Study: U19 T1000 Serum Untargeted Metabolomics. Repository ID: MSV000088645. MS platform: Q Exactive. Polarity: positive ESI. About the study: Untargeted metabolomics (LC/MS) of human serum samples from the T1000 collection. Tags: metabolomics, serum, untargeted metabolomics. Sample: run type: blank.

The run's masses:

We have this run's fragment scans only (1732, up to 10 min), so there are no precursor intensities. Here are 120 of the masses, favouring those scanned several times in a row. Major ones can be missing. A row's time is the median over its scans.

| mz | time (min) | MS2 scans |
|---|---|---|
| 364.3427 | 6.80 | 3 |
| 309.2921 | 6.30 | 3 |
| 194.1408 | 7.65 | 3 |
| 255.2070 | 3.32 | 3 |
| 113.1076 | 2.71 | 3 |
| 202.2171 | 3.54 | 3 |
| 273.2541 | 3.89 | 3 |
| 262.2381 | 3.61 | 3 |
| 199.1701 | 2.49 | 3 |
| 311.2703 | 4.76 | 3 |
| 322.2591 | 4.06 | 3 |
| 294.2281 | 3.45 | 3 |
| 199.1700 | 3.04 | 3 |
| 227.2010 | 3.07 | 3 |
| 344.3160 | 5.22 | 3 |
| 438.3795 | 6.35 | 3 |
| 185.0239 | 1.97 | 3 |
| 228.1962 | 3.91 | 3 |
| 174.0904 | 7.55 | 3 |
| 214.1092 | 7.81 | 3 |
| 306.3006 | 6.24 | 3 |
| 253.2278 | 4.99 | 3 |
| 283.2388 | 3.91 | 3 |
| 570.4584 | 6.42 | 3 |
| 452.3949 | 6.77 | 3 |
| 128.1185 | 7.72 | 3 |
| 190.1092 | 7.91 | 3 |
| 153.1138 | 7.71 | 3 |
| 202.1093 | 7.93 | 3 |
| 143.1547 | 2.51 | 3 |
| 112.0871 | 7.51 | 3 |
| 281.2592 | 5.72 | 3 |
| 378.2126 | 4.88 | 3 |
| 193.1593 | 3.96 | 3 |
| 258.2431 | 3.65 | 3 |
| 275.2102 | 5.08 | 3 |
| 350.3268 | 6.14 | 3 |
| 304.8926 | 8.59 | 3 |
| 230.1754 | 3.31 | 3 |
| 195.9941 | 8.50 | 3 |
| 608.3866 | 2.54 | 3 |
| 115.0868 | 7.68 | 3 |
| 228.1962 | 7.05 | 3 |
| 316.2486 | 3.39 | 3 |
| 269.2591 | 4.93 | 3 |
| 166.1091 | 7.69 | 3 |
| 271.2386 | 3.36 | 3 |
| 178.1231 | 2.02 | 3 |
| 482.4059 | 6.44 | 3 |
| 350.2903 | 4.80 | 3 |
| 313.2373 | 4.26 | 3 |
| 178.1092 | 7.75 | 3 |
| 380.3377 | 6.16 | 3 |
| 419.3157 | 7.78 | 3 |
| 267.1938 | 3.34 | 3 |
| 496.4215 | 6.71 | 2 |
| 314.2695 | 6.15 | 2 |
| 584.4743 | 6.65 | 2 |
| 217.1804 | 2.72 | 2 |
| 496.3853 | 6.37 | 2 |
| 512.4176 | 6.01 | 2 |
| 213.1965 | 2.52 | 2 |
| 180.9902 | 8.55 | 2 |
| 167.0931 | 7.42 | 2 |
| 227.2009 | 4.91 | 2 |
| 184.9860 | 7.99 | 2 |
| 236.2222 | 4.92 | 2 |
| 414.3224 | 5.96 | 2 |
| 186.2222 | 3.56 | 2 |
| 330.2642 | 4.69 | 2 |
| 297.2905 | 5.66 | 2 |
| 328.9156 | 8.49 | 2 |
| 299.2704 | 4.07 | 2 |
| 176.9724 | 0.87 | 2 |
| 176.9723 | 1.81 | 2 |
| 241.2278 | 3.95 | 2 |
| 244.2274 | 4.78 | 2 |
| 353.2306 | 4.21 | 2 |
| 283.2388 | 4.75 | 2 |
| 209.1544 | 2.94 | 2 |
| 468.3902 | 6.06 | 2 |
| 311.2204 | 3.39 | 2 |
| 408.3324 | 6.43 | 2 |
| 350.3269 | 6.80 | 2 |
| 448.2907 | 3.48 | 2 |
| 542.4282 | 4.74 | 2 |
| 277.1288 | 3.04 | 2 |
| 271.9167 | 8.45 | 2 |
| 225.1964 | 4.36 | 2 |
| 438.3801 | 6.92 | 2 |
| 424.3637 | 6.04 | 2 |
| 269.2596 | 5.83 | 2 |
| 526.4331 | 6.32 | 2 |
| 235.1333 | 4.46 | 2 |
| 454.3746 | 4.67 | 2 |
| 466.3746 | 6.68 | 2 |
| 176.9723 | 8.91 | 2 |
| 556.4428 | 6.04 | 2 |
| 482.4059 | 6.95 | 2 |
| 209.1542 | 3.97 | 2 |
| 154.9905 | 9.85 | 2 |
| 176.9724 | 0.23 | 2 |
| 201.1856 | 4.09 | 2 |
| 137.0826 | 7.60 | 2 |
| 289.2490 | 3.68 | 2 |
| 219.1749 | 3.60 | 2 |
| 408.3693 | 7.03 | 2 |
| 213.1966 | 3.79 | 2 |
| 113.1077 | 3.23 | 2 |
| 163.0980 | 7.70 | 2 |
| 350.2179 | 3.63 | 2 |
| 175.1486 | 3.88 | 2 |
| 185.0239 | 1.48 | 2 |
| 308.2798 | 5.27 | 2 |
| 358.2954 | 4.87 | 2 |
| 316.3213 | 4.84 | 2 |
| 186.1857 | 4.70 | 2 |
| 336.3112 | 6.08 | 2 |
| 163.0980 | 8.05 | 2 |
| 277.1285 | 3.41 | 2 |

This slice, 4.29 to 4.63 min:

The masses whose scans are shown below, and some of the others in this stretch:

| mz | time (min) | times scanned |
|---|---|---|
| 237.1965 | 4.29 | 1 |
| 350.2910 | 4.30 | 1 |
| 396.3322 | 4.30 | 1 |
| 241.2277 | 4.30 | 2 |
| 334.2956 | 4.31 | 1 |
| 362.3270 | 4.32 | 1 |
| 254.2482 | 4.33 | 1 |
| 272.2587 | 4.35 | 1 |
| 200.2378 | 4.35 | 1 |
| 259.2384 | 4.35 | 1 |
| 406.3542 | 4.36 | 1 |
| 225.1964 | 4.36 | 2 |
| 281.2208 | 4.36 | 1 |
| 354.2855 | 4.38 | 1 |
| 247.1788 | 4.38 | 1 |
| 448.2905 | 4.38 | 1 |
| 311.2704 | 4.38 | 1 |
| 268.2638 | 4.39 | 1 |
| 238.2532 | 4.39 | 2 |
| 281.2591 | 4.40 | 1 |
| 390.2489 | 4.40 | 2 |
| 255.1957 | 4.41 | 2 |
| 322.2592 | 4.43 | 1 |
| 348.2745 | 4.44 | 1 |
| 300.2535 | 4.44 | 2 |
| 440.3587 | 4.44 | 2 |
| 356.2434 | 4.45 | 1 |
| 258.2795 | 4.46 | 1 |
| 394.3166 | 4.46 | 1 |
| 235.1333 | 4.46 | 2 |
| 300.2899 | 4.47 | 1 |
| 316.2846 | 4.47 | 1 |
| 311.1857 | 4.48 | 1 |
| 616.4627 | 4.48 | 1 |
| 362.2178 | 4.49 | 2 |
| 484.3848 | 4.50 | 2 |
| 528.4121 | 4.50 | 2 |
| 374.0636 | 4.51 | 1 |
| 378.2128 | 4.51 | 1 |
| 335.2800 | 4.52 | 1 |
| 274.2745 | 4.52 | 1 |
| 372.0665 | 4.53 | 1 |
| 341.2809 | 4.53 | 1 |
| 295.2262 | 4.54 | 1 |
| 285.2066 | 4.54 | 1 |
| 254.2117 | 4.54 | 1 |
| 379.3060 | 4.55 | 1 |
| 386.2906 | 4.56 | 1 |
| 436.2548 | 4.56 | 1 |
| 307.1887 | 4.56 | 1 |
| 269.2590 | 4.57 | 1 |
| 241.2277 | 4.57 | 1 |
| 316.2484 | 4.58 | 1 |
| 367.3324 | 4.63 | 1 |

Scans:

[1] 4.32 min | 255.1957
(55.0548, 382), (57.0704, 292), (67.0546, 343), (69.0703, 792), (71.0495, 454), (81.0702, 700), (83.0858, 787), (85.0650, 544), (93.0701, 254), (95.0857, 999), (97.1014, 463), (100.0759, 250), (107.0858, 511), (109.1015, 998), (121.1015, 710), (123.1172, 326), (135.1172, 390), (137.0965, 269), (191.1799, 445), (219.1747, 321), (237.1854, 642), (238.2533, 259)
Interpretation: Ion C15H27O3+, likely [M+H]+ of C15H26O3; structure open. (p = 0.91).
Annotated peaks: 55.0548 C4H7+; 57.0704 C4H9+ (loss of C11H18O3); 67.0546 C5H7+ (loss of C10H20O3); 69.0703 C5H9+ (loss of C10H18O3); 71.0495 C4H7O+ (loss of C11H20O2); 81.0702 C6H9+ (loss of C9H18O3); 83.0858 C6H11+ (loss of C9H16O3); 85.0650 C5H9O+ (loss of C10H18O2); 93.0701 C7H9+ (loss of C8H18O3); 95.0857 C7H11+ (loss of C8H16O3); 97.1014 C7H13+ (loss of C8H14O3); 107.0858 C8H11+ (loss of C7H16O3); 109.1015 C8H13+ (loss of C7H14O3); 135.1172 C10H15+ (loss of C5H12O3); 137.0965 C9H13O+ (loss of C6H14O2); 191.1799 C14H23+ (loss of CH2O2 + H2O); 219.1747 C15H23O+ (loss of 2 H2O); 237.1854 C15H25O2+ (loss of H2O)

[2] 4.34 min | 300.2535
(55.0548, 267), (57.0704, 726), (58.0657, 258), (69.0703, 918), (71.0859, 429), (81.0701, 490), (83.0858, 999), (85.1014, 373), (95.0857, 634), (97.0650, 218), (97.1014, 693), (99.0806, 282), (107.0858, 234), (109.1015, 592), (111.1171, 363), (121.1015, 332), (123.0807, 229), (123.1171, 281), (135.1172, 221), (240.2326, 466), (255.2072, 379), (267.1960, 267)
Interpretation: Composition C17H34NO3+; not identified further. (p = 1.00).
Annotated peaks: 55.0548 C4H7+; 57.0704 C4H9+; 69.0703 C5H9+; 71.0859 C5H11+; 81.0701 C6H9+; 83.0858 C6H11+; 85.1014 C6H13+; 95.0857 C7H11+; 97.0650 C6H9O+; 97.1014 C7H13+; 99.0806 C6H11O+; 107.0858 C8H11+; 109.1015 C8H13+ (loss of C9H21NO3); 111.1171 C8H15+ (loss of C9H19NO3); 123.0807 C8H11O+; 135.1172 C10H15+; 240.2326 C15H30NO+ (loss of C2H4O2)

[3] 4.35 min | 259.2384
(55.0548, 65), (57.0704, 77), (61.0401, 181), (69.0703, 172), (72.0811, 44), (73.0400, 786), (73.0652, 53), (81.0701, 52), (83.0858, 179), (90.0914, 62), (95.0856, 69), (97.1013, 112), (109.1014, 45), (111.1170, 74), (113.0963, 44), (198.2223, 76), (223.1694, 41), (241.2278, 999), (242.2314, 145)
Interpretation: Ion C14H31N2O2+, likely [M+H]+ of C14H30N2O2; structure open. (p = 0.98).
Annotated peaks: 55.0548 C4H7+; 57.0704 C4H9+; 69.0703 C5H9+ (loss of C9H22N2O2); 72.0811 C4H10N+ (loss of C10H21NO2); 73.0400 C2H5N2O+ (loss of C12H26O); 73.0652 C4H9O+ (loss of C10H22N2O); 81.0701 C6H9+; 83.0858 C6H11+ (loss of C8H20N2O2); 90.0914 C4H12NO+ (loss of C10H19NO); 95.0856 C7H11+; 97.1013 C7H13+ (loss of C7H18N2O2); 109.1014 C8H13+; 111.1170 C8H15+ (loss of C6H16N2O2); 113.0963 C7H13O+ (loss of C7H18N2O); 198.2223 C13H28N+ (loss of CH3NO2); 241.2278 C14H29N2O+ (loss of H2O)

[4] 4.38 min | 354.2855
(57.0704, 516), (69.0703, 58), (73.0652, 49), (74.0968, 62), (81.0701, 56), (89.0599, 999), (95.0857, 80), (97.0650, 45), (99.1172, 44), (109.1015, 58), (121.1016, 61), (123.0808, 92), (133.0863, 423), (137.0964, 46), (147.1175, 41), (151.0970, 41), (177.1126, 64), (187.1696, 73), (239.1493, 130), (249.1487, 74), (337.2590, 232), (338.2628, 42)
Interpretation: Ion C17H40NO6+, likely [M+NH4]+ of C17H36O6; structure open. (p = 0.98). Likely class: Organooxygen compounds.
Annotated peaks: 57.0704 C4H9+; 69.0703 C5H9+; 73.0652 C4H9O+; 81.0701 C6H9+; 89.0599 C4H9O2+; 95.0857 C7H11+; 97.0650 C6H9O+; 99.1172 C7H15+; 109.1015 C8H13+; 123.0808 C8H11O+; 133.0863 C6H13O3+; 137.0964 C9H13O+; 147.1175 C11H15+; 151.0970 C6H15O4+; 177.1126 C8H17O4+; 187.1696 C11H23O2+; 239.1493 C10H23O6+ (loss of C7H17N); 337.2590 C17H37O6+ (loss of NH3)
Chance of each structure for C17H36O6 [M+NH4]+: 2-[2-[2-[2-(2-heptoxyethoxy)ethoxy]ethoxy]ethoxy]ethanol, CCCCCCCOCCOCCOCCOCCOCCO, p=0.17; CCC(C)CCCOCCOCCOCCOCCOCCO, p=0.06; CC(C)CCCCOCCOCCOCCOCCOCCO, p=0.05; none of these, p=0.72

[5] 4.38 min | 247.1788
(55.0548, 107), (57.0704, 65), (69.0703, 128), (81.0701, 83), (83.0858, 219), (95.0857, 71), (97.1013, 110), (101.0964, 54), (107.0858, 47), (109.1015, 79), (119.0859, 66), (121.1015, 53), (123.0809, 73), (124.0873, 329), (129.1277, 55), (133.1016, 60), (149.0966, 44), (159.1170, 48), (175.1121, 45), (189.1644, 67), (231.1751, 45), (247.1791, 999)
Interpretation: Ion C13H24N2NaO+, likely [M+Na]+ of C13H24N2O; structure open. Another ion of the same compound would help confirm this. (p = 0.86).
Annotated peaks: 55.0548 C4H7+ (loss of C9H17N2NaO); 57.0704 C4H9+ (loss of C9H15N2NaO); 69.0703 C5H9+ (loss of C8H15N2NaO); 81.0701 C6H9+ (loss of C7H15N2NaO); 83.0858 C6H11+ (loss of C7H13N2NaO); 95.0857 C7H11+ (loss of C6H13N2NaO); 97.1013 C7H13+ (loss of C6H11N2NaO); 101.0964 C6H13O+ (loss of C7H11N2Na); 107.0858 C8H11+ (loss of C5H13N2NaO); 109.1015 C8H13+ (loss of C5H11N2NaO); 119.0859 C9H11+; 123.0809 C8H11O+ (loss of C5H13N2Na); 129.1277 C8H17O+ (loss of C5H7N2Na); 133.1016 C10H13+; 149.0966 C10H13O+; 159.1170 C12H15+; 247.1791 C13H24N2NaO+ precursor

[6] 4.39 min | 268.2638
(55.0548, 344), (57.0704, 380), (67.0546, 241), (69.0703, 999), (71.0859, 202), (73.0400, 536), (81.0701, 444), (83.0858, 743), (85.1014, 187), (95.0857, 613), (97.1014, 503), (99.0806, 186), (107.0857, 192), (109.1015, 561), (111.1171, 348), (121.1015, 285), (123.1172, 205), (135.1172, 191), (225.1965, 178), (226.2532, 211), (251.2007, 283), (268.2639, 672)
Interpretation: Composition C17H34NO+; not identified further. (p = 0.99).
Annotated peaks: 55.0548 C4H7+; 57.0704 C4H9+; 67.0546 C5H7+; 69.0703 C5H9+ (loss of C12H25NO); 71.0859 C5H11+ (loss of C12H23NO); 81.0701 C6H9+ (loss of C11H25NO); 83.0858 C6H11+ (loss of C11H23NO); 85.1014 C6H13+ (loss of C11H21NO); 95.0857 C7H11+ (loss of C10H23NO); 97.1014 C7H13+ (loss of C10H21NO); 99.0806 C6H11O+ (loss of C11H23N); 107.0857 C8H11+; 109.1015 C8H13+ (loss of C9H21NO); 111.1171 C8H15+ (loss of C9H19NO); 135.1172 C10H15+; 226.2532 C15H32N+ (loss of C2H2O); 268.2639 C17H34NO+ precursor

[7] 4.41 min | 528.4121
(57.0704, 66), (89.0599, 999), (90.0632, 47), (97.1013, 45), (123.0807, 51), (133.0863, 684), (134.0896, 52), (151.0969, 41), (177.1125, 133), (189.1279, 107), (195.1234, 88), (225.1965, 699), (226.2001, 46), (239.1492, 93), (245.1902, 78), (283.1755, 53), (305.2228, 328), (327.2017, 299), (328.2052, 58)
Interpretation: Ion C26H58NO9+, likely [M+NH4]+ of C26H54O9; structure open. This scan alone may not settle the call. (p = 0.86).
Annotated peaks: 57.0704 C4H9+; 89.0599 C4H9O2+; 97.1013 C7H13+; 123.0807 C8H11O+; 133.0863 C6H13O3+; 151.0969 C6H15O4+; 177.1125 C8H17O4+; 189.1279 C13H17O+; 195.1234 C8H19O5+; 239.1492 C10H23O6+; 245.1902 C17H25O+; 283.1755 C12H27O7+; 327.2017 C14H31O8+
Chance of each structure for C26H54O9 [M+NH4]+: CCCCCCCCCCC(O)COCCOCCOCCOCCOCCOCCOCCO, p=0.12; OCCCCCCCCCCCCOCCOCCOCCOCCOCCOCCOCCO (in silico), p=0.04; none of these, p=0.84

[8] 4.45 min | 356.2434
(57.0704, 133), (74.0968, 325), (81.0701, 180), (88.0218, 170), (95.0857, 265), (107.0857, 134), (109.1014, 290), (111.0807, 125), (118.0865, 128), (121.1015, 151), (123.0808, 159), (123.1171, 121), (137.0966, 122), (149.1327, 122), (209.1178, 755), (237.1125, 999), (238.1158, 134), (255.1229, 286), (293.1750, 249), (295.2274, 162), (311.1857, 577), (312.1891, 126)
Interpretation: Ion formula probably C19H34NO5+. (p = 0.89).
Annotated peaks: 57.0704 C4H9+; 81.0701 C6H9+; 95.0857 C7H11+; 107.0857 C8H11+; 109.1014 C8H13+; 111.0807 C7H11O+; 123.0808 C8H11O+; 137.0966 C9H13O+; 149.1327 C11H17+; 209.1178 C12H17O3+ (loss of C7H17NO2); 255.1229 C13H19O5+ (loss of C6H15N); 293.1750 C17H25O4+; 295.2274 C18H31O3+ (loss of CH3NO2); 311.1857 C17H27O5+ (loss of C2H7N)

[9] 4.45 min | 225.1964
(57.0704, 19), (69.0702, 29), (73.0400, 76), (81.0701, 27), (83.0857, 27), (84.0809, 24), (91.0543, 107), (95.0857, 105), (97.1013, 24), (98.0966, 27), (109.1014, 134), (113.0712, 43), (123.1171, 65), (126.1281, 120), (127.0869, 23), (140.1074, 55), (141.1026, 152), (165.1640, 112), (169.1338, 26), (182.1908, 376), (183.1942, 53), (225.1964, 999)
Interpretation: Elutes with scan 5, and together they fit one molecule, C13H24N2O, as [M+Na]+ there and [M+H]+ here. So this ion is probably C13H25N2O+.
Annotated peaks: 57.0704 C4H9+ (loss of C9H16N2O); 69.0702 C5H9+ (loss of C8H16N2O); 73.0400 C2H5N2O+ (loss of C11H20); 81.0701 C6H9+ (loss of C7H16N2O); 83.0857 C6H11+ (loss of C7H14N2O); 84.0809 C5H10N+ (loss of C8H15NO); 91.0543 C7H7+; 95.0857 C7H11+ (loss of C6H14N2O); 97.1013 C7H13+ (loss of C6H12N2O); 98.0966 C6H12N+ (loss of C7H13NO); 109.1014 C8H13+ (loss of C5H12N2O); 113.0712 C5H9N2O+ (loss of C8H16); 126.1281 C8H16N+ (loss of C5H9NO); 127.0869 C6H11N2O+ (loss of C7H14); 140.1074 C8H14NO+ (loss of C5H11N); 141.1026 C7H13N2O+ (loss of C6H12); 165.1640 C12H21+ (loss of CH4N2O); 169.1338 C9H17N2O+ (loss of C4H8); 182.1908 C12H24N+ (loss of HNCO); 225.1964 C13H25N2O+ precursor

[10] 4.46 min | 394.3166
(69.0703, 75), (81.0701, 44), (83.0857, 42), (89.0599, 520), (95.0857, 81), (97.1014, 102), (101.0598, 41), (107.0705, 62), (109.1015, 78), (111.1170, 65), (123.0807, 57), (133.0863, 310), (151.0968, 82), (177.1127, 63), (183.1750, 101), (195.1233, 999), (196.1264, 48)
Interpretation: Ion C20H44NO6+, likely [M+NH4]+ of C20H40O6; structure open. (p = 0.94).
Annotated peaks: 69.0703 C5H9+; 81.0701 C6H9+; 83.0857 C6H11+; 89.0599 C4H9O2+; 95.0857 C7H11+; 97.1014 C7H13+; 101.0598 C5H9O2+; 107.0705 C4H11O3+; 109.1015 C8H13+; 111.1170 C8H15+; 123.0807 C8H11O+; 133.0863 C6H13O3+; 151.0968 C6H15O4+; 177.1127 C8H17O4+; 183.1750 C12H23O+; 195.1233 C8H19O5+ (loss of C12H25NO)

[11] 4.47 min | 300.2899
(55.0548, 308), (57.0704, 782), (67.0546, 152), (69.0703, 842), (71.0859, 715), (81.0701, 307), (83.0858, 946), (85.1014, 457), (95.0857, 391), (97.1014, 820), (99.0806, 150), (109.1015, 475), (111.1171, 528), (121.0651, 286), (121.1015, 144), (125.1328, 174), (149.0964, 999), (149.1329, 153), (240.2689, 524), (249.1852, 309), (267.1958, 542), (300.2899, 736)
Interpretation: Composition C18H38NO2+; not identified further. (p = 0.94).
Annotated peaks: 55.0548 C4H7+; 57.0704 C4H9+; 67.0546 C5H7+; 69.0703 C5H9+; 71.0859 C5H11+; 81.0701 C6H9+; 83.0858 C6H11+; 85.1014 C6H13+; 95.0857 C7H11+; 97.1014 C7H13+; 99.0806 C6H11O+; 109.1015 C8H13+; 111.1171 C8H15+ (loss of C10H23NO2); 125.1328 C9H17+ (loss of C9H21NO2); 149.1329 C11H17+; 240.2689 C16H34N+ (loss of C2H4O2); 300.2899 C18H38NO2+ precursor

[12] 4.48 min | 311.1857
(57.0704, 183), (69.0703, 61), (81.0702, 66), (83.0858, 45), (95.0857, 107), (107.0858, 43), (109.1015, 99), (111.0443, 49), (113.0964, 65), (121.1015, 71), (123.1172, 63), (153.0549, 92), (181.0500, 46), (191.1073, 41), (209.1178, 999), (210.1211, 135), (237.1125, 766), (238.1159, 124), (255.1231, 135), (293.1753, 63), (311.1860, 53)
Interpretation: Composition C17H27O5+; not identified further. (p = 0.99).
Annotated peaks: 57.0704 C4H9+; 69.0703 C5H9+; 81.0702 C6H9+; 83.0858 C6H11+; 95.0857 C7H11+; 107.0858 C8H11+; 109.1015 C8H13+; 111.0443 C6H7O2+; 113.0964 C7H13O+ (loss of C10H14O4); 153.0549 C8H9O3+ (loss of C9H18O2); 181.0500 C9H9O4+ (loss of C8H18O); 191.1073 C12H15O2+ (loss of C5H12O3); 209.1178 C12H17O3+ (loss of C5H10O2); 237.1125 C13H17O4+ (loss of C4H10O); 255.1231 C13H19O5+ (loss of C4H8); 293.1753 C17H25O4+ (loss of H2O); 311.1860 C17H27O5+ precursor

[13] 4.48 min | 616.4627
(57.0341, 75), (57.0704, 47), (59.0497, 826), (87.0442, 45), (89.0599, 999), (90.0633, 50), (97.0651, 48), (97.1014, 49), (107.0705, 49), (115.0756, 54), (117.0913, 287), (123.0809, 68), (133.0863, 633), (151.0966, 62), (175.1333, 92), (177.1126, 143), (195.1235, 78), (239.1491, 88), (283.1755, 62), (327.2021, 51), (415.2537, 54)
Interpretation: Ion C30H66NO11+, likely [M+NH4]+ of C30H62O11; structure open. This scan alone may not settle the call. (p = 0.83).
Annotated peaks: 57.0341 C3H5O+; 57.0704 C4H9+; 59.0497 C3H7O+; 87.0442 C4H7O2+; 89.0599 C4H9O2+; 97.0651 C6H9O+; 97.1014 C7H13+; 107.0705 C4H11O3+; 115.0756 C6H11O2+; 117.0913 C6H13O2+; 123.0809 C8H11O+; 133.0863 C6H13O3+; 151.0966 C6H15O4+; 175.1333 C9H19O3+; 177.1126 C8H17O4+; 195.1235 C8H19O5+; 239.1491 C10H23O6+; 283.1755 C12H27O7+; 327.2021 C14H31O8+; 415.2537 C18H39O10+

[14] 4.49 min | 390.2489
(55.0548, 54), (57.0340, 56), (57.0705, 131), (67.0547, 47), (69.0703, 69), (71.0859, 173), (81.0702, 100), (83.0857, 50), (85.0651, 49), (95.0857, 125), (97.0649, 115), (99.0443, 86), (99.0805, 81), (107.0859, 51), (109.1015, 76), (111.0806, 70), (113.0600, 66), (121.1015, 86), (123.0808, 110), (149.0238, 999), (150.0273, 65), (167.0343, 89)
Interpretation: Ion formula probably C19H36NO7+. The call may need more than this one scan. (p = 0.66).
Annotated peaks: 55.0548 C4H7+; 57.0340 C3H5O+; 57.0705 C4H9+; 67.0547 C5H7+; 69.0703 C5H9+; 71.0859 C5H11+; 81.0702 C6H9+; 83.0857 C6H11+; 85.0651 C5H9O+; 95.0857 C7H11+; 97.0649 C6H9O+; 99.0443 C5H7O2+; 99.0805 C6H11O+; 107.0859 C8H11+; 109.1015 C8H13+; 111.0806 C7H11O+; 113.0600 C6H9O2+; 123.0808 C8H11O+; 149.0238 C8H5O3+; 167.0343 C8H7O4+

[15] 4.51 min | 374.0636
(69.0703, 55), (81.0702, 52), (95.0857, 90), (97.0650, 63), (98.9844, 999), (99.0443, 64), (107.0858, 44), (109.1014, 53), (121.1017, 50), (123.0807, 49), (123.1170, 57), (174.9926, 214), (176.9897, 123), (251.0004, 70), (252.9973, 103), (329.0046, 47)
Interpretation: Fragments with one fitting formula: 109.1014 C8H13+, 99.0443 C5H7O2+, 97.0650 C6H9O+, 95.0857 C7H11+, 81.0702 C6H9+, 69.0703 C5H9+. Formula: undetermined. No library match.

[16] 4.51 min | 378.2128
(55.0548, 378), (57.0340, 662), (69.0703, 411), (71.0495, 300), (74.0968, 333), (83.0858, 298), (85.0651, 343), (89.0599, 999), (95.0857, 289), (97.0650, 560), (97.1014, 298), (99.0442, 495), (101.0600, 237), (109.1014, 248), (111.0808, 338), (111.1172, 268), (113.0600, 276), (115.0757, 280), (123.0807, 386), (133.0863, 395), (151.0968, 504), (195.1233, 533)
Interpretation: Ion formula probably C17H32NO8+. (p = 0.79).
Annotated peaks: 55.0548 C4H7+; 57.0340 C3H5O+; 69.0703 C5H9+; 71.0495 C4H7O+; 83.0858 C6H11+; 85.0651 C5H9O+; 89.0599 C4H9O2+; 95.0857 C7H11+; 97.0650 C6H9O+; 97.1014 C7H13+; 99.0442 C5H7O2+; 101.0600 C5H9O2+; 109.1014 C8H13+; 111.0808 C7H11O+; 111.1172 C8H15+; 113.0600 C6H9O2+; 115.0757 C6H11O2+; 123.0807 C8H11O+; 133.0863 C6H13O3+; 151.0968 C6H15O4+; 195.1233 C8H19O5+ (loss of C9H13NO3)

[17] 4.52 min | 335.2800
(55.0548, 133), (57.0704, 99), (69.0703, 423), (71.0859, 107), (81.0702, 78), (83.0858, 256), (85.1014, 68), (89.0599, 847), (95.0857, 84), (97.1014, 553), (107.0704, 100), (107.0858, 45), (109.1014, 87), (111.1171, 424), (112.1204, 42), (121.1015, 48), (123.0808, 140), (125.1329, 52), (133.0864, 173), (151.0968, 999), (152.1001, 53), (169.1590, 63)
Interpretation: Ion C18H39O5+, likely [M+H]+ of C18H38O5; structure open. (p = 0.99).
Annotated peaks: 55.0548 C4H7+; 57.0704 C4H9+; 69.0703 C5H9+; 71.0859 C5H11+; 81.0702 C6H9+; 83.0858 C6H11+; 85.1014 C6H13+; 95.0857 C7H11+; 97.1014 C7H13+; 107.0704 C4H11O3+; 107.0858 C8H11+; 109.1014 C8H13+; 111.1171 C8H15+; 123.0808 C8H11O+; 125.1329 C9H17+; 151.0968 C6H15O4+ (loss of C12H24O); 169.1590 C11H21O+
Chance of each structure for C18H38O5 [M+H]+: 12-[2-[2-(2-hydroxyethoxy)ethoxy]ethoxy]dodecan-1-ol, OCCCCCCCCCCCCOCCOCCOCCO, p=0.08; 1-[2-[2-(2-hydroxyethoxy)ethoxy]ethoxy]dodecan-2-ol, CCCCCCCCCCC(O)COCCOCCOCCO, p=0.07; CCCCCCCCCCCC(O)OCCOCCOCCO (in silico), p=0.03; none of these, p=0.82

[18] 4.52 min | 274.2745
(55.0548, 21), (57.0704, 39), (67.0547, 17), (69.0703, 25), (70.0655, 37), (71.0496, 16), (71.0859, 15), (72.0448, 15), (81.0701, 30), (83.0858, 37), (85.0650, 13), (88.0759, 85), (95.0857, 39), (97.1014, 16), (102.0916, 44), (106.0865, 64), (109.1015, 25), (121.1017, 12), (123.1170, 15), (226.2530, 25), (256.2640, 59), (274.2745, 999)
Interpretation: Composition C16H36NO2+; not identified further. (p = 1.00).
Annotated peaks: 55.0548 C4H7+; 57.0704 C4H9+; 67.0547 C5H7+; 69.0703 C5H9+; 71.0496 C4H7O+; 71.0859 C5H11+; 81.0701 C6H9+; 83.0858 C6H11+; 85.0650 C5H9O+; 95.0857 C7H11+; 97.1014 C7H13+; 109.1015 C8H13+; 226.2530 C15H32N+ (loss of CH4O2); 256.2640 C16H34NO+ (loss of H2O); 274.2745 C16H36NO2+ precursor

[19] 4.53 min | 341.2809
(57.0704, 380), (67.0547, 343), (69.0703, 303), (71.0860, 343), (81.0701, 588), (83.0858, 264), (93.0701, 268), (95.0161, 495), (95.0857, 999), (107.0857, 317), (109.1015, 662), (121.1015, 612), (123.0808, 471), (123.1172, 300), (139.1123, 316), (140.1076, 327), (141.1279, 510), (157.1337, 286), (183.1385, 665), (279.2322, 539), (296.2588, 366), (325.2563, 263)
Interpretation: Ion formula probably C19H37N2O3+. Another ion of the same compound would help confirm this. (p = 0.51).
Annotated peaks: 57.0704 C4H9+; 67.0547 C5H7+; 69.0703 C5H9+; 71.0860 C5H11+; 81.0701 C6H9+; 83.0858 C6H11+; 93.0701 C7H9+; 95.0857 C7H11+; 107.0857 C8H11+; 109.1015 C8H13+; 123.0808 C8H11O+; 139.1123 C9H15O+; 140.1076 C8H14NO+; 141.1279 C9H17O+; 157.1337 C8H17N2O+ (loss of C11H20O2); 183.1385 C11H19O2+ (loss of C8H18N2O); 279.2322 C18H31O2+ (loss of CH6N2O); 296.2588 C18H34NO2+ (loss of CH3NO)

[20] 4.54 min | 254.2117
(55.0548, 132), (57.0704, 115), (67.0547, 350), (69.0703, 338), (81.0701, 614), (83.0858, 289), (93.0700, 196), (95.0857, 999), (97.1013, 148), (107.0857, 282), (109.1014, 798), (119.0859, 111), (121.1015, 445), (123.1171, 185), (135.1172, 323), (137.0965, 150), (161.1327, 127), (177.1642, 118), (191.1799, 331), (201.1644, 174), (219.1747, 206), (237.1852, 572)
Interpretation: Composition C15H28NO2+; not identified further. (p = 1.00).
Annotated peaks: 55.0548 C4H7+ (loss of C11H21NO2); 57.0704 C4H9+ (loss of C11H19NO2); 67.0547 C5H7+ (loss of C10H21NO2); 69.0703 C5H9+ (loss of C10H19NO2); 81.0701 C6H9+ (loss of C9H19NO2); 83.0858 C6H11+ (loss of C9H17NO2); 93.0700 C7H9+ (loss of C8H19NO2); 95.0857 C7H11+ (loss of C8H17NO2); 97.1013 C7H13+ (loss of C8H15NO2); 107.0857 C8H11+ (loss of C7H17NO2); 109.1014 C8H13+ (loss of C7H15NO2); 119.0859 C9H11+; 135.1172 C10H15+ (loss of C5H13NO2); 137.0965 C9H13O+ (loss of C6H15NO); 161.1327 C12H17+; 177.1642 C13H21+ (loss of C2H7NO2); 191.1799 C14H23+ (loss of CH5NO2); 201.1644 C15H21+ (loss of 2 H2O + NH3); 219.1747 C15H23O+ (loss of H2O + NH3); 237.1852 C15H25O2+ (loss of NH3)

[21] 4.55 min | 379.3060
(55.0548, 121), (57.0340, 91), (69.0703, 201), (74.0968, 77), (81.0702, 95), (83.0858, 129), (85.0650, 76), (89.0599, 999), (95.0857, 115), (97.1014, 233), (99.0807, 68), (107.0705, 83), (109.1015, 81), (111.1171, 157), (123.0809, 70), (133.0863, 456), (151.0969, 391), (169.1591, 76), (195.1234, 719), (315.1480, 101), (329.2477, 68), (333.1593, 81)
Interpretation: Ion C20H43O6+, likely [M+H]+ of C20H42O6; structure open. (p = 0.96).
Annotated peaks: 55.0548 C4H7+; 57.0340 C3H5O+; 69.0703 C5H9+; 81.0702 C6H9+; 83.0858 C6H11+; 85.0650 C5H9O+; 89.0599 C4H9O2+; 95.0857 C7H11+; 97.1014 C7H13+; 99.0807 C6H11O+; 107.0705 C4H11O3+; 109.1015 C8H13+; 111.1171 C8H15+; 123.0809 C8H11O+; 133.0863 C6H13O3+; 151.0969 C6H15O4+; 169.1591 C11H21O+; 195.1234 C8H19O5+ (loss of C12H24O)
Chance of each structure for C20H42O6 [M+H]+: OCCCCCCCCCCCCOCCOCCOCCOCCO, p=0.24; none of these, p=0.76

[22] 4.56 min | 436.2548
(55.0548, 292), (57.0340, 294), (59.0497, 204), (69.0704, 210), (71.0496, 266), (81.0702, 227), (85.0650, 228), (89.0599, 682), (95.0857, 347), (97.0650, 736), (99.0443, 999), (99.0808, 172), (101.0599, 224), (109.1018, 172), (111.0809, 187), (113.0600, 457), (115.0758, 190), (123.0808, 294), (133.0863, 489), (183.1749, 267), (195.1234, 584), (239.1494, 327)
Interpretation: Ion C20H38NO9+, likely [M+NH4]+ of C20H34O9; structure open. (p = 0.92).
Annotated peaks: 55.0548 C4H7+; 57.0340 C3H5O+; 59.0497 C3H7O+; 69.0704 C5H9+; 71.0496 C4H7O+; 81.0702 C6H9+; 85.0650 C5H9O+; 89.0599 C4H9O2+; 95.0857 C7H11+; 97.0650 C6H9O+; 99.0443 C5H7O2+; 99.0808 C6H11O+; 101.0599 C5H9O2+; 109.1018 C8H13+; 111.0809 C7H11O+; 113.0600 C6H9O2+; 115.0758 C6H11O2+; 123.0808 C8H11O+; 133.0863 C6H13O3+; 183.1749 C12H23O+; 195.1234 C8H19O5+; 239.1494 C10H23O6+ (loss of C10H15NO3)

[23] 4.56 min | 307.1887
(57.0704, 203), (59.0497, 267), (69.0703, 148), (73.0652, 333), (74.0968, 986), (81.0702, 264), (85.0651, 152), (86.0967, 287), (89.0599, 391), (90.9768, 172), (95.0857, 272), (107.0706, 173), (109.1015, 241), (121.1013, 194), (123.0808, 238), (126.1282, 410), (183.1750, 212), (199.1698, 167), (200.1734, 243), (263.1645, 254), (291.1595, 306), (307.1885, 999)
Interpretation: Fragments with one fitting formula: 126.1282 C8H16N+, 123.0808 C8H11O+, 109.1015 C8H13+, 107.0706 C4H11O3+, 95.0857 C7H11+, 89.0599 C4H9O2+, 86.0967 C5H12N+, 85.0651 C5H9O+, 81.0702 C6H9+, 74.0968 C4H12N+, 73.0652 C4H9O+, 69.0703 C5H9+, 59.0497 C3H7O+, 57.0704 C4H9+. Commonly read as 89.0599 (polyethylene glycol unit), 86.0967 (leucine or isoleucine immonium), though other structures fit. Formula: undetermined. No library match.

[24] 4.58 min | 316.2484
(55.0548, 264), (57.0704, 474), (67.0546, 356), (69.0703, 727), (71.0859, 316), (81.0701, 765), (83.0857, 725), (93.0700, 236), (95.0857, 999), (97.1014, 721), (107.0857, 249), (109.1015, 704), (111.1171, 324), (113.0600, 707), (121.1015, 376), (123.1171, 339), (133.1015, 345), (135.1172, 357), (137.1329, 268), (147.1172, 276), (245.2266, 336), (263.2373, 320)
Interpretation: Composition C17H34NO4+; not identified further. (p = 1.00).
Annotated peaks: 55.0548 C4H7+; 57.0704 C4H9+; 67.0546 C5H7+; 69.0703 C5H9+; 71.0859 C5H11+; 81.0701 C6H9+; 83.0857 C6H11+; 93.0700 C7H9+; 95.0857 C7H11+; 97.1014 C7H13+; 107.0857 C8H11+; 109.1015 C8H13+; 111.1171 C8H15+; 113.0600 C6H9O2+; 133.1015 C10H13+; 135.1172 C10H15+; 137.1329 C10H17+ (loss of C7H17NO4); 147.1172 C11H15+

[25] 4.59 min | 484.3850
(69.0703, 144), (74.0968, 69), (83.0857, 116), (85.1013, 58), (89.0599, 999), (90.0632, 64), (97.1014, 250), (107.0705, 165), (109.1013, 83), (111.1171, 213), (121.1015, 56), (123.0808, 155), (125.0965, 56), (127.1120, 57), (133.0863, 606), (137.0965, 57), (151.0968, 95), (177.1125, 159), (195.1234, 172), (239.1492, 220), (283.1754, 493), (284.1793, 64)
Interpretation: Ion C24H54NO8+, likely [M+NH4]+ of C24H50O8; structure open. (p = 0.93).
Annotated peaks: 69.0703 C5H9+; 83.0857 C6H11+; 85.1013 C6H13+; 89.0599 C4H9O2+; 97.1014 C7H13+; 107.0705 C4H11O3+; 109.1013 C8H13+; 111.1171 C8H15+; 123.0808 C8H11O+; 125.0965 C8H13O+; 127.1120 C8H15O+; 133.0863 C6H13O3+; 137.0965 C9H13O+; 151.0968 C6H15O4+; 177.1125 C8H17O4+; 195.1234 C8H19O5+; 239.1492 C10H23O6+; 283.1754 C12H27O7+
Chance of each structure for C24H50O8 [M+NH4]+: OCCCCCCCCCCCCOCCOCCOCCOCCOCCOCCO, p=0.26; CCCCCCCCCCC(O)COCCOCCOCCOCCOCCOCCO, p=0.06; none of these, p=0.68

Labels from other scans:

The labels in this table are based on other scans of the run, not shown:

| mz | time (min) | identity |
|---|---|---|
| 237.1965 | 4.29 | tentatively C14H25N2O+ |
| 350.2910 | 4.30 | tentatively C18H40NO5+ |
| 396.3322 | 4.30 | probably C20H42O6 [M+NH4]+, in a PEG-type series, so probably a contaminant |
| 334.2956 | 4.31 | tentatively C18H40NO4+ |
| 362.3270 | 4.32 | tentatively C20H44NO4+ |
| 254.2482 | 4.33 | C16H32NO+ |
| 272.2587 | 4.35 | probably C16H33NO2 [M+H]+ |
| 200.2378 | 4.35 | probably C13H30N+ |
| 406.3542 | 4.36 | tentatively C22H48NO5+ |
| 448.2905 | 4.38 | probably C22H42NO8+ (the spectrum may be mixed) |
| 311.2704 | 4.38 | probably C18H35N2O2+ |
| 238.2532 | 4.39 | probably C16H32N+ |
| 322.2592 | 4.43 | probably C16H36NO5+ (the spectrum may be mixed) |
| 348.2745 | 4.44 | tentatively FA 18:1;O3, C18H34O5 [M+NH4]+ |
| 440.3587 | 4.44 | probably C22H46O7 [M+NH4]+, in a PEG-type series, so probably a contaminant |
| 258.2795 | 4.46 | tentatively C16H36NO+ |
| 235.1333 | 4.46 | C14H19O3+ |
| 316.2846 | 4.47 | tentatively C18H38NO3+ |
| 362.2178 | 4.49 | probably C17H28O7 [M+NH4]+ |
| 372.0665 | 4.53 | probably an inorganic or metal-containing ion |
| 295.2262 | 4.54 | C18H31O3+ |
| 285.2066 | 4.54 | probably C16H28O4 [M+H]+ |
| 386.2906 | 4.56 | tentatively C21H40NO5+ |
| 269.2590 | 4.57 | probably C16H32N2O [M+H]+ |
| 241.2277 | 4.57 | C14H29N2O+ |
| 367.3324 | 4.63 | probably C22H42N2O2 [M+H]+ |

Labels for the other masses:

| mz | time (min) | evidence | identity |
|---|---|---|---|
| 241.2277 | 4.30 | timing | probably [M+H-H2O]+ of the molecule that gives 259.2384 (C14H30N2O2) |
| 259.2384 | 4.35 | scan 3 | probably C14H30N2O2 [M+H]+ |
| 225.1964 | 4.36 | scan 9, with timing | probably [M+H]+ of the molecule that gives 247.1788 (C13H24N2O) |
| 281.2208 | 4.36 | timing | probably [M+Na]+ of the molecule that gives 259.2384 (C14H30N2O2) |
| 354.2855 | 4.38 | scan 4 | probably C17H36O6 [M+NH4]+ |
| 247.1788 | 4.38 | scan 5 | probably C13H24N2O [M+Na]+ |
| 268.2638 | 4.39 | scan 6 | C17H34NO+ |
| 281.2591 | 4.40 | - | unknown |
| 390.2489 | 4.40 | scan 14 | tentatively C19H36NO7+ |
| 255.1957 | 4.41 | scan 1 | probably C15H26O3 [M+H]+ |
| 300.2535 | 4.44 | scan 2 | C17H34NO3+ |
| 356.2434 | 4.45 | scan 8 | tentatively C19H34NO5+ |
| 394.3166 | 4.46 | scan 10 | probably C20H40O6 [M+NH4]+ |
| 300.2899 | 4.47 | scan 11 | C18H38NO2+ |
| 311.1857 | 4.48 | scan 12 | C17H27O5+ |
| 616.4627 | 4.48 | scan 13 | probably C30H62O11 [M+NH4]+ |
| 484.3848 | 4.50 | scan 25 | probably C24H50O8 [M+NH4]+, in a PEG-type series, so probably a contaminant |
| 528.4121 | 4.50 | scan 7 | probably C26H54O9 [M+NH4]+, in a PEG-type series, so probably a contaminant |
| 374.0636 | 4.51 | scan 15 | unknown |
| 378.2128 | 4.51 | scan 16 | tentatively C17H32NO8+ |
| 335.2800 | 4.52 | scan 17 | probably C18H38O5 [M+H]+ |
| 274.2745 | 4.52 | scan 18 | C16H36NO2+ |
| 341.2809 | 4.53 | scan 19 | tentatively C19H37N2O3+ |
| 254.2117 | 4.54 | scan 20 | C15H28NO2+ |
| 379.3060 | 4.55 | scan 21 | probably C20H42O6 [M+H]+ |
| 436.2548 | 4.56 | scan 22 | probably C20H34O9 [M+NH4]+ |
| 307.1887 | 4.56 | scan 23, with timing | probably [M+Na]+ of the molecule that gives 285.2066 (C16H28O4) |
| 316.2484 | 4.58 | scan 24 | C17H34NO4+ |

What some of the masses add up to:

- At 4.35 min, 3 masses probably come from one molecule, C14H30N2O2: 259.2384 [M+H]+, 281.2208 [M+Na]+ and 241.2277 [M+H-H2O]+.
- At 4.38 min, 2 masses probably come from one molecule, C13H24N2O: 247.1788 [M+Na]+ and 225.1964 [M+H]+.
- At 4.54 min, 2 masses probably come from one molecule, C16H28O4: 285.2066 [M+H]+ and 307.1887 [M+Na]+.